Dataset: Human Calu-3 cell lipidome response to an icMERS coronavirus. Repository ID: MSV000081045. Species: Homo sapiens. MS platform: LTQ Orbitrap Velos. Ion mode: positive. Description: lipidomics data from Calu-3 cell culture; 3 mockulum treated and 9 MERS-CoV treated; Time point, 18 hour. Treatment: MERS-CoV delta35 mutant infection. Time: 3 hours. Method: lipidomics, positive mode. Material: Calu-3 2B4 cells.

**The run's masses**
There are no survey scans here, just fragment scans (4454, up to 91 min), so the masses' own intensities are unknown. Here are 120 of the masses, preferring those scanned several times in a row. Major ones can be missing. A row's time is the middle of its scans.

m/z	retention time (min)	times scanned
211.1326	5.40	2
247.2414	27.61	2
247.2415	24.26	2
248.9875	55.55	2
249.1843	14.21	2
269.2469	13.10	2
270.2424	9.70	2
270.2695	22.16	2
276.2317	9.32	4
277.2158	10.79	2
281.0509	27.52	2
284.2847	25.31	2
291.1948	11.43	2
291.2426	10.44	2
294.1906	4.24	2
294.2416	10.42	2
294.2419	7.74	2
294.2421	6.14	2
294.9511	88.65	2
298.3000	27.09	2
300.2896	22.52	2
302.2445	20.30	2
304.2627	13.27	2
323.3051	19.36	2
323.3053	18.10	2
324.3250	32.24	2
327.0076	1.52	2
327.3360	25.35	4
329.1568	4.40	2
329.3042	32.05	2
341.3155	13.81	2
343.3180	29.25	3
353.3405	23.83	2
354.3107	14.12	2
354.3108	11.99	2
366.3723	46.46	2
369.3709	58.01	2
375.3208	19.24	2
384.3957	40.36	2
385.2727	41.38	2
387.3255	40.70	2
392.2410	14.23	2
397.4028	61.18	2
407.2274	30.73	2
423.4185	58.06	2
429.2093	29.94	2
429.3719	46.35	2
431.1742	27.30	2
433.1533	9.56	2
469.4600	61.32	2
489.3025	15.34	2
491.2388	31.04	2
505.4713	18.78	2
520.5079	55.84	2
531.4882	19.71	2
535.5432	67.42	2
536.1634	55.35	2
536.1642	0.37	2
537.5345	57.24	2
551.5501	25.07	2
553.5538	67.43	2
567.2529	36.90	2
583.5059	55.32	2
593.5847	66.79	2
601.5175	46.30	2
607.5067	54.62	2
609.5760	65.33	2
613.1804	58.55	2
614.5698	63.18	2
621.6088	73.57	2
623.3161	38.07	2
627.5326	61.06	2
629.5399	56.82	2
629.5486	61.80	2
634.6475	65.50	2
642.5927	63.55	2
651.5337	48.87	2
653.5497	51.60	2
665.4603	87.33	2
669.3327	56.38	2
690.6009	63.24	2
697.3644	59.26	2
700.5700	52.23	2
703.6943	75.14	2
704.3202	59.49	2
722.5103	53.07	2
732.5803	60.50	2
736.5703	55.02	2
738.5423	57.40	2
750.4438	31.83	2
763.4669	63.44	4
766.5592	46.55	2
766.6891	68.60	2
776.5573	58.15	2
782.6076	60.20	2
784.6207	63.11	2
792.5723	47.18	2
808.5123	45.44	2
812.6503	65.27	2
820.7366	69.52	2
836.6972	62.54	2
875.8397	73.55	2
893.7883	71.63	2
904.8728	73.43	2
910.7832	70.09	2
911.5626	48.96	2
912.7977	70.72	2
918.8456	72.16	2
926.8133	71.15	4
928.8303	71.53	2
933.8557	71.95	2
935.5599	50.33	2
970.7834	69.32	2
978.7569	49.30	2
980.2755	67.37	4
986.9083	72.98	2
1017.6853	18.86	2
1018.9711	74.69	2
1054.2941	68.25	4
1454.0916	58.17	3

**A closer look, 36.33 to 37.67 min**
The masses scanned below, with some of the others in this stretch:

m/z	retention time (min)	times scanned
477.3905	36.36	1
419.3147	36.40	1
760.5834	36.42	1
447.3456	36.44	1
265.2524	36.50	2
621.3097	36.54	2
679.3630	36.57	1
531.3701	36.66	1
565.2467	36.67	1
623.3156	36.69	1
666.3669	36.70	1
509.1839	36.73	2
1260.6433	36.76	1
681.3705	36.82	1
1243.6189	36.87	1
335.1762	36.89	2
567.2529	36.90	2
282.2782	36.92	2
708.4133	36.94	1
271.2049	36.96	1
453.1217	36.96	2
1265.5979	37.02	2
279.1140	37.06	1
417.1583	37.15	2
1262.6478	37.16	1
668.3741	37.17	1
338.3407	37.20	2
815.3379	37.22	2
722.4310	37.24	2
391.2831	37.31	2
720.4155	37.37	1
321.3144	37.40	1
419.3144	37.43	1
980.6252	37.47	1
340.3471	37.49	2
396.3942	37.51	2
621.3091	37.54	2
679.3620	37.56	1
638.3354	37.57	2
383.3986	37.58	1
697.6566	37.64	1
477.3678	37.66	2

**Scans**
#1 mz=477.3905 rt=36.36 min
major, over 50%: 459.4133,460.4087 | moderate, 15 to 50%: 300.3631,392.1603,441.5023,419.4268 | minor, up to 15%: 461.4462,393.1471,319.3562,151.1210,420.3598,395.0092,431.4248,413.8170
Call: Best ion formula, uncertain: C28H54NaO4+. This ion alone may not settle the call.

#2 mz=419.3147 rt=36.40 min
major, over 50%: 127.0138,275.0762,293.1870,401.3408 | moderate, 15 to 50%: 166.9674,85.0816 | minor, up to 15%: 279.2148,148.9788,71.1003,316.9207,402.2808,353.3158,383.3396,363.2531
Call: Composition C26H43O4+; not identified further. A better scan would help confirm this. Some main peaks are unassigned, so the spectrum may be mixed.

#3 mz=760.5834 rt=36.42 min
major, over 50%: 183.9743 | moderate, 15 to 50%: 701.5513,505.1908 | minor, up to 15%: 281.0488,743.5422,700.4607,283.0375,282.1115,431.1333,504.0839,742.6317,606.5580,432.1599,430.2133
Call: Best ion formula, uncertain: C42H83NO8P+. A better scan would help confirm this. Some main peaks are unassigned, so the spectrum may be mixed.

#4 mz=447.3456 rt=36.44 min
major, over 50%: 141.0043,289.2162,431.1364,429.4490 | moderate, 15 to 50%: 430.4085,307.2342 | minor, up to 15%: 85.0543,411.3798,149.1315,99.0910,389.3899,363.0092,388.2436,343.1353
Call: Best ion formula, uncertain: C28H47O4+. Some main peaks are unassigned, so the spectrum may be mixed.

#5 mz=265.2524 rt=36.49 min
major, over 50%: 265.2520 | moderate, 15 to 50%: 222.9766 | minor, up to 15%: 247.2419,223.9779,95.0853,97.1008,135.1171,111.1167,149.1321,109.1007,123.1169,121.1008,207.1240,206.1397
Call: Composition C18H33O+; not identified further. Class: Fatty Acyls.
Assigned peaks: m/z 95.0853 C7H11+ loss of C11H22O; m/z 97.1008 C7H13+ loss of C11H20O; m/z 109.1007 C8H13+ loss of C10H20O; m/z 111.1167 C8H15+ loss of C10H18O; m/z 121.1008 C9H13+ loss of C9H20O; m/z 123.1169 C9H15+ loss of C9H18O; m/z 135.1171 C10H15+ loss of C8H18O; m/z 149.1321 C11H17+ loss of C7H16O; m/z 247.2419 C18H31+ loss of H2O; m/z 265.2520 C18H33O+ precursor

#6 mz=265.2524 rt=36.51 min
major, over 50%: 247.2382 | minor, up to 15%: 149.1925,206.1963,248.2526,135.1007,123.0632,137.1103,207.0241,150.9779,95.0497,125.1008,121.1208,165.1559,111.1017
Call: Best ion formula, uncertain: C18H33O+. A better scan would help confirm this.

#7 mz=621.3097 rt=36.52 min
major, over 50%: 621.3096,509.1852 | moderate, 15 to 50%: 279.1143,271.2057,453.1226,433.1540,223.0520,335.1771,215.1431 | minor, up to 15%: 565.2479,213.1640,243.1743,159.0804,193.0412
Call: Likely formula C33H50O7P2 ([M+H]+, ion C33H51O7P2+).
Assigned peaks: m/z 159.0804 C11H11O+; m/z 213.1640 C16H21+; m/z 215.1431 C15H19O+; m/z 223.0520 C11H12O3P+; m/z 243.1743 C17H23O+; m/z 271.2057 C19H27O+; m/z 279.1143 C15H20O3P+; m/z 335.1771 C19H28O3P+; m/z 433.1540 C19H31O7P2+ loss of C14H20; m/z 453.1226 C21H27O7P2+ loss of C12H24; m/z 509.1852 C25H35O7P2+ loss of C8H16; m/z 565.2479 C29H43O7P2+ loss of C4H8; m/z 621.3096 C33H51O7P2+ precursor

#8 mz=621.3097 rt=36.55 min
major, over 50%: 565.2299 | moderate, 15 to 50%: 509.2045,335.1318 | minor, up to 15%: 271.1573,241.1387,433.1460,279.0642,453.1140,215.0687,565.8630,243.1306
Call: Composition C33H51O7P2+; not identified further. A better scan would help confirm this. Some main peaks are unassigned, so the spectrum may be mixed.

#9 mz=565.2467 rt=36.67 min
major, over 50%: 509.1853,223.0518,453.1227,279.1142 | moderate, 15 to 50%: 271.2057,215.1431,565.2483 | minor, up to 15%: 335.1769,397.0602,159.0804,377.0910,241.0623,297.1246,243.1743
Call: Best ion formula, uncertain: C29H43O7P2+.
Assigned peaks: m/z 159.0804 C11H11O+; m/z 215.1431 C15H19O+; m/z 223.0518 C11H12O3P+; m/z 241.0623 C11H14O4P+; m/z 243.1743 C17H23O+; m/z 271.2057 C19H27O+; m/z 279.1142 C15H20O3P+; m/z 297.1246 C15H22O4P+; m/z 335.1769 C19H28O3P+; m/z 377.0910 C15H23O7P2+ loss of C14H20; m/z 397.0602 C17H19O7P2+ loss of C12H24; m/z 453.1227 C21H27O7P2+ loss of C8H16; m/z 509.1853 C25H35O7P2+ loss of C4H8; m/z 565.2483 C29H43O7P2+ precursor

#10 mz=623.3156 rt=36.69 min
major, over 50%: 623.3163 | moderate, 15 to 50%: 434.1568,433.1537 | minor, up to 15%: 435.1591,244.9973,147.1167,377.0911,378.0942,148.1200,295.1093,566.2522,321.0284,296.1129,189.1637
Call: Best ion formula, uncertain: C33H51O7P2+. The selected precursor is its M+2 isotope peak.

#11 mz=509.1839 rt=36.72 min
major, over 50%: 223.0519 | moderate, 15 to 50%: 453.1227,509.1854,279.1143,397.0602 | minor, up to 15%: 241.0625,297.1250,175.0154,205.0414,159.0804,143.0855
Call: Likely metal adduct ion.

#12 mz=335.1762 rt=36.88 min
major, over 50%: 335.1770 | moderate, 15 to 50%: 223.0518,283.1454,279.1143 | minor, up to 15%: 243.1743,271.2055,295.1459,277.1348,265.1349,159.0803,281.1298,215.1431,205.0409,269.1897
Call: Precursor loses C4H8 to 279.1143. Candidate ion formulas, none certain: C20H28ClO2+, score 0.49.

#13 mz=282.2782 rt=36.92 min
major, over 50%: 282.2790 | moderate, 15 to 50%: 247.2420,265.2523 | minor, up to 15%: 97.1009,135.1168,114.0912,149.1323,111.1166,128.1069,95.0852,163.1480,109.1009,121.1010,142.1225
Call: Tentatively the lipid FA 18:1 amide (C18H35NO, [M+H]+).
Assigned peaks: m/z 95.0852 C7H11+ loss of C11H25NO; m/z 97.1009 C7H13+ loss of C11H23NO; m/z 109.1009 C8H13+ loss of C10H23NO; m/z 111.1166 C8H15+ loss of C10H21NO; m/z 114.0912 C6H12NO+ loss of C12H24; m/z 121.1010 C9H13+; m/z 128.1069 C7H14NO+ loss of C11H22; m/z 135.1168 C10H15+; m/z 142.1225 C8H16NO+ loss of C10H20; m/z 149.1323 C11H17+; m/z 247.2420 C18H31+ loss of H2O + NH3; m/z 265.2523 C18H33O+ loss of NH3; m/z 282.2790 C18H36NO+ precursor

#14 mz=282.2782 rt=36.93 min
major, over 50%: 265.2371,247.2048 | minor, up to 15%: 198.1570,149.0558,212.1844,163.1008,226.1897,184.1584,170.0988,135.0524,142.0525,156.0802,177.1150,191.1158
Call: Best ion formula, uncertain: C18H36NO+. Some main peaks are unassigned, so the spectrum may be mixed.

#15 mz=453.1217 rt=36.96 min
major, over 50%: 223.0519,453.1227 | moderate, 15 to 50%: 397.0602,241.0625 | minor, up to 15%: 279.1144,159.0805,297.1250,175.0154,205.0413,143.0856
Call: Precursor loses C4H8 to 397.0602. Candidate ion formulas, none certain: C21H27O7P2+, score 0.36.

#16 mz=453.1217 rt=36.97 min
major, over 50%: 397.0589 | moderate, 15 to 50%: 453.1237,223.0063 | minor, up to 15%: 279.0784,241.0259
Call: Precursor loses C4H8 to 397.0589. Candidate ion formulas, none certain: C22H21N4O5S+, score 0.26.

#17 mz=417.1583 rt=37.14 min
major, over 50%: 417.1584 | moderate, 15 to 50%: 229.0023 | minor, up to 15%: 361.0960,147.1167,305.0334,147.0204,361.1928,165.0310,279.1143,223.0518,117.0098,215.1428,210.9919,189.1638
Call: Likely formula C19H30O6P2 ([M+H]+, ion C19H31O6P2+).
Ranked candidates for C19H30O6P2 [M+H]+: 0.56 CC(C)(C)c1ccc(OP2OCC3(COP(O)OC3)CO2)c(C(C)(C)C)c1; 0.44 none of these
Assigned peaks: m/z 147.0204 C5H8O3P+; m/z 147.1167 C11H15+; m/z 189.1638 C14H21+; m/z 210.9919 C5H9O5P2+; m/z 215.1428 C15H19O+; m/z 223.0518 C11H12O3P+ loss of C8H19O3P; m/z 229.0023 C5H11O6P2+ loss of C14H20; m/z 279.1143 C15H20O3P+ loss of C4H11O3P; m/z 305.0334 C11H15O6P2+ loss of C8H16; m/z 361.0960 C15H23O6P2+ loss of C4H8; m/z 417.1584 C19H31O6P2+ precursor

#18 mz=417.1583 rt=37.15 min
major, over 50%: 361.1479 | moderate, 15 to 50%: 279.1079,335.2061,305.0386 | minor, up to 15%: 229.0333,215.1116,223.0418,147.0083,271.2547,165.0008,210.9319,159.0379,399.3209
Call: Best ion formula, uncertain: C19H31O6P2+. A better scan would help confirm this. Some main peaks are unassigned, so the spectrum may be mixed.

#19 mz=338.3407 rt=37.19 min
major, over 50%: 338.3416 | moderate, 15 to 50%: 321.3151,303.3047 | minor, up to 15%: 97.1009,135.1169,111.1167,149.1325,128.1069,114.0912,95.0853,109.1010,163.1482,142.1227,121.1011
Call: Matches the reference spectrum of FA 22:1 amide: C22H43NO, ion [M+H]+. (fatty acid amide).
Assigned peaks: m/z 97.1009 C7H13+; m/z 109.1010 C8H13+; m/z 111.1167 C8H15+; m/z 114.0912 C6H12NO+; m/z 121.1011 C9H13+; m/z 128.1069 C7H14NO+; m/z 135.1169 C10H15+; m/z 142.1227 C8H16NO+ loss of C14H28; m/z 149.1325 C11H17+; m/z 163.1482 C12H19+; m/z 303.3047 C22H39+ loss of H2O + NH3; m/z 321.3151 C22H41O+ loss of NH3; m/z 338.3416 C22H44NO+ precursor

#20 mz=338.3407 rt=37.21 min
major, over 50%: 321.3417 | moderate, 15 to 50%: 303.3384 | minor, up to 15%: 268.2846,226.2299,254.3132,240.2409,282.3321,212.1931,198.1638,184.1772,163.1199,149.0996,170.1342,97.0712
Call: Composition C22H44NO+; not identified further. A better scan would help confirm this.

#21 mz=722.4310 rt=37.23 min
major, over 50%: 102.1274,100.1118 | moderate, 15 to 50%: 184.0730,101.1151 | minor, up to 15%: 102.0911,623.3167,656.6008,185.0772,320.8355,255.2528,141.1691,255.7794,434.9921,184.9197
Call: By mass alone: 102.1274 C6H16N+, 102.0911 C5H12NO+, 100.1118 C6H14N+.

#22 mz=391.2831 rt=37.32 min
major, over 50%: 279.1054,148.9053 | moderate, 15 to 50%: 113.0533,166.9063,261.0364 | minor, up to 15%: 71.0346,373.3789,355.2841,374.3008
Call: Best ion formula, uncertain: C24H39O4+. A better scan would help confirm this. Some main peaks are unassigned, so the spectrum may be mixed.

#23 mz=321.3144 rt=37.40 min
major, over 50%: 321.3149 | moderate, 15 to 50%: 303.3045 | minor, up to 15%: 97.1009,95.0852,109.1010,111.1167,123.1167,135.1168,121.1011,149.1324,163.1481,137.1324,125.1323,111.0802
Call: Level 3: related to the [M+H-H2O]+ ion of Lactobacillic acid, CCCCCCC1CC1CCCCCCCCCC(=O)O, with +C3H6 (+42.0470 Da). That gives C22H41O+.
Assigned peaks: m/z 95.0852 C7H11+; m/z 97.1009 C7H13+; m/z 109.1010 C8H13+; m/z 111.0802 C7H11O+; m/z 111.1167 C8H15+; m/z 121.1011 C9H13+; m/z 123.1167 C9H15+ loss of C13H26O; m/z 125.1323 C9H17+ loss of C13H24O; m/z 135.1168 C10H15+ loss of C12H26O; m/z 137.1324 C10H17+ loss of C12H24O; m/z 149.1324 C11H17+ loss of C11H24O; m/z 163.1481 C12H19+ loss of C10H22O; m/z 303.3045 C22H39+ loss of H2O; m/z 321.3149 C22H41O+ precursor

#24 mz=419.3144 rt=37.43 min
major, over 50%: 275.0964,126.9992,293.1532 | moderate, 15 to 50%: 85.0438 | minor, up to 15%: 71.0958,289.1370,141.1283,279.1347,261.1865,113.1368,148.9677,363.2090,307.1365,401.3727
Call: Best ion formula, uncertain: C26H43O4+. A better scan would help confirm this. Some main peaks are unassigned, so the spectrum may be mixed.

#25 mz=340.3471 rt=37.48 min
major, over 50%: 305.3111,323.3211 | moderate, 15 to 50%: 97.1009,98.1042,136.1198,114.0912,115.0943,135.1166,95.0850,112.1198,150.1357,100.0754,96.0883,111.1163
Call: Precursor loses NH3 to 323.3211, H2O + NH3 to 305.3111. By mass alone: 135.1166 C10H15+, 114.0912 C6H12NO+, 111.1163 C8H15+, 100.0754 C5H10NO+, 97.1009 C7H13+, 95.0850 C7H11+.

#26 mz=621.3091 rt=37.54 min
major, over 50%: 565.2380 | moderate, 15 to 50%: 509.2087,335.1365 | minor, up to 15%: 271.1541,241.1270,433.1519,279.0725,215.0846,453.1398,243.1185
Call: Composition C33H51O7P2+; not identified further. A better scan would help confirm this. Some main peaks are unassigned, so the spectrum may be mixed.

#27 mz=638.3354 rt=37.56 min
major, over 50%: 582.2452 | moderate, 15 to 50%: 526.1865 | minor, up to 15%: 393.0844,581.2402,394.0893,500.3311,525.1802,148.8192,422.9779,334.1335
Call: Composition C33H54NO7P2+; not identified further. This ion alone may not settle the call. Some main peaks are unassigned, so the spectrum may be mixed.

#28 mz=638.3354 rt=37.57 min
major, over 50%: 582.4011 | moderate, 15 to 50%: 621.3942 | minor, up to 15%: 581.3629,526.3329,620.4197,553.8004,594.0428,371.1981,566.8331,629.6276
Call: Composition C33H54NO7P2+; not identified further. This ion alone may not settle the call. Some main peaks are unassigned, so the spectrum may be mixed.

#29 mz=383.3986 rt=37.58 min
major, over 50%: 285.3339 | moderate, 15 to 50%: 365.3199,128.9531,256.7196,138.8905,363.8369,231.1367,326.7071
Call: Best ion formula, uncertain: C24H51N2O+. A better scan would help confirm this.

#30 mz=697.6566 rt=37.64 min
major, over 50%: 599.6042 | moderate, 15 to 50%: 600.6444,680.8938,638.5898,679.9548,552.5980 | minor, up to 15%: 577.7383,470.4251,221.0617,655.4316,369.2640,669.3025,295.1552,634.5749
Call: Composition C44H86N2NaO2+; not identified further. This ion alone may not settle the call.

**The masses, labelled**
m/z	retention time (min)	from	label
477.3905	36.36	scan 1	tentatively C28H54NaO4+
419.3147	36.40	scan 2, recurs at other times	probably C26H43O4+ (the spectrum may be mixed) (perhaps background, or a peak's tail)
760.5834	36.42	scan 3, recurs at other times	tentatively C42H83NO8P+ (the spectrum may be mixed) (perhaps background, or a peak's tail)
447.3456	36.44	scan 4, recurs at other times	tentatively C28H47O4+ (the spectrum may be mixed) (perhaps background, or a peak's tail)
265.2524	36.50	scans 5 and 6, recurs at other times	C18H33O+ (perhaps background, or a peak's tail)
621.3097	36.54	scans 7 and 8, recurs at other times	probably C33H50O7P2 [M+H]+ (perhaps background, or a peak's tail)
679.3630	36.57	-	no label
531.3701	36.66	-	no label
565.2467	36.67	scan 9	tentatively C29H43O7P2+
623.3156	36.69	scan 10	perhaps an isotope peak of C33H51O7P2+
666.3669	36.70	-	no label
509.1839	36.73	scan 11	probably a metal adduct ion
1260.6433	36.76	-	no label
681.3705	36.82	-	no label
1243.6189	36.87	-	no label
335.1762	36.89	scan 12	no label
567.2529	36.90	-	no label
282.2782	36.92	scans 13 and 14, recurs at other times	tentatively FA 18:1 amide, C18H35NO [M+H]+, usually a lab contaminant (perhaps background, or a peak's tail)
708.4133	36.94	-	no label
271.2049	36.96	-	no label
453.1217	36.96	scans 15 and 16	no label
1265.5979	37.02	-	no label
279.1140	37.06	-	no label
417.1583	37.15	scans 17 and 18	probably C19H30O6P2 [M+H]+
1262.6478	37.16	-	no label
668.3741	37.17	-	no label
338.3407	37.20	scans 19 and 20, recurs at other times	putatively FA 22:1 amide, C22H43NO [M+H]+, usually a lab contaminant (perhaps background, or a peak's tail)
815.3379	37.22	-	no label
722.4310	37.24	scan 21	no label
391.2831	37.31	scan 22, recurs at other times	tentatively C24H39O4+ (the spectrum may be mixed) (perhaps background, or a peak's tail)
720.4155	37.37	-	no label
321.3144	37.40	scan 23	C22H41O+
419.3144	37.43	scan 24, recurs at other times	tentatively C26H43O4+ (the spectrum may be mixed) (perhaps background, or a peak's tail)
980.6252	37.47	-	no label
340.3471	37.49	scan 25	no label
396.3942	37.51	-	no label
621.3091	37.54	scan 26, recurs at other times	probably C33H51O7P2+ (the spectrum may be mixed) (perhaps background, or a peak's tail)
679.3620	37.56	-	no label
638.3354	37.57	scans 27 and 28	probably C33H54NO7P2+ (the spectrum may be mixed)
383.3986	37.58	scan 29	tentatively C24H51N2O+
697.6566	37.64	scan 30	probably C44H86N2NaO2+
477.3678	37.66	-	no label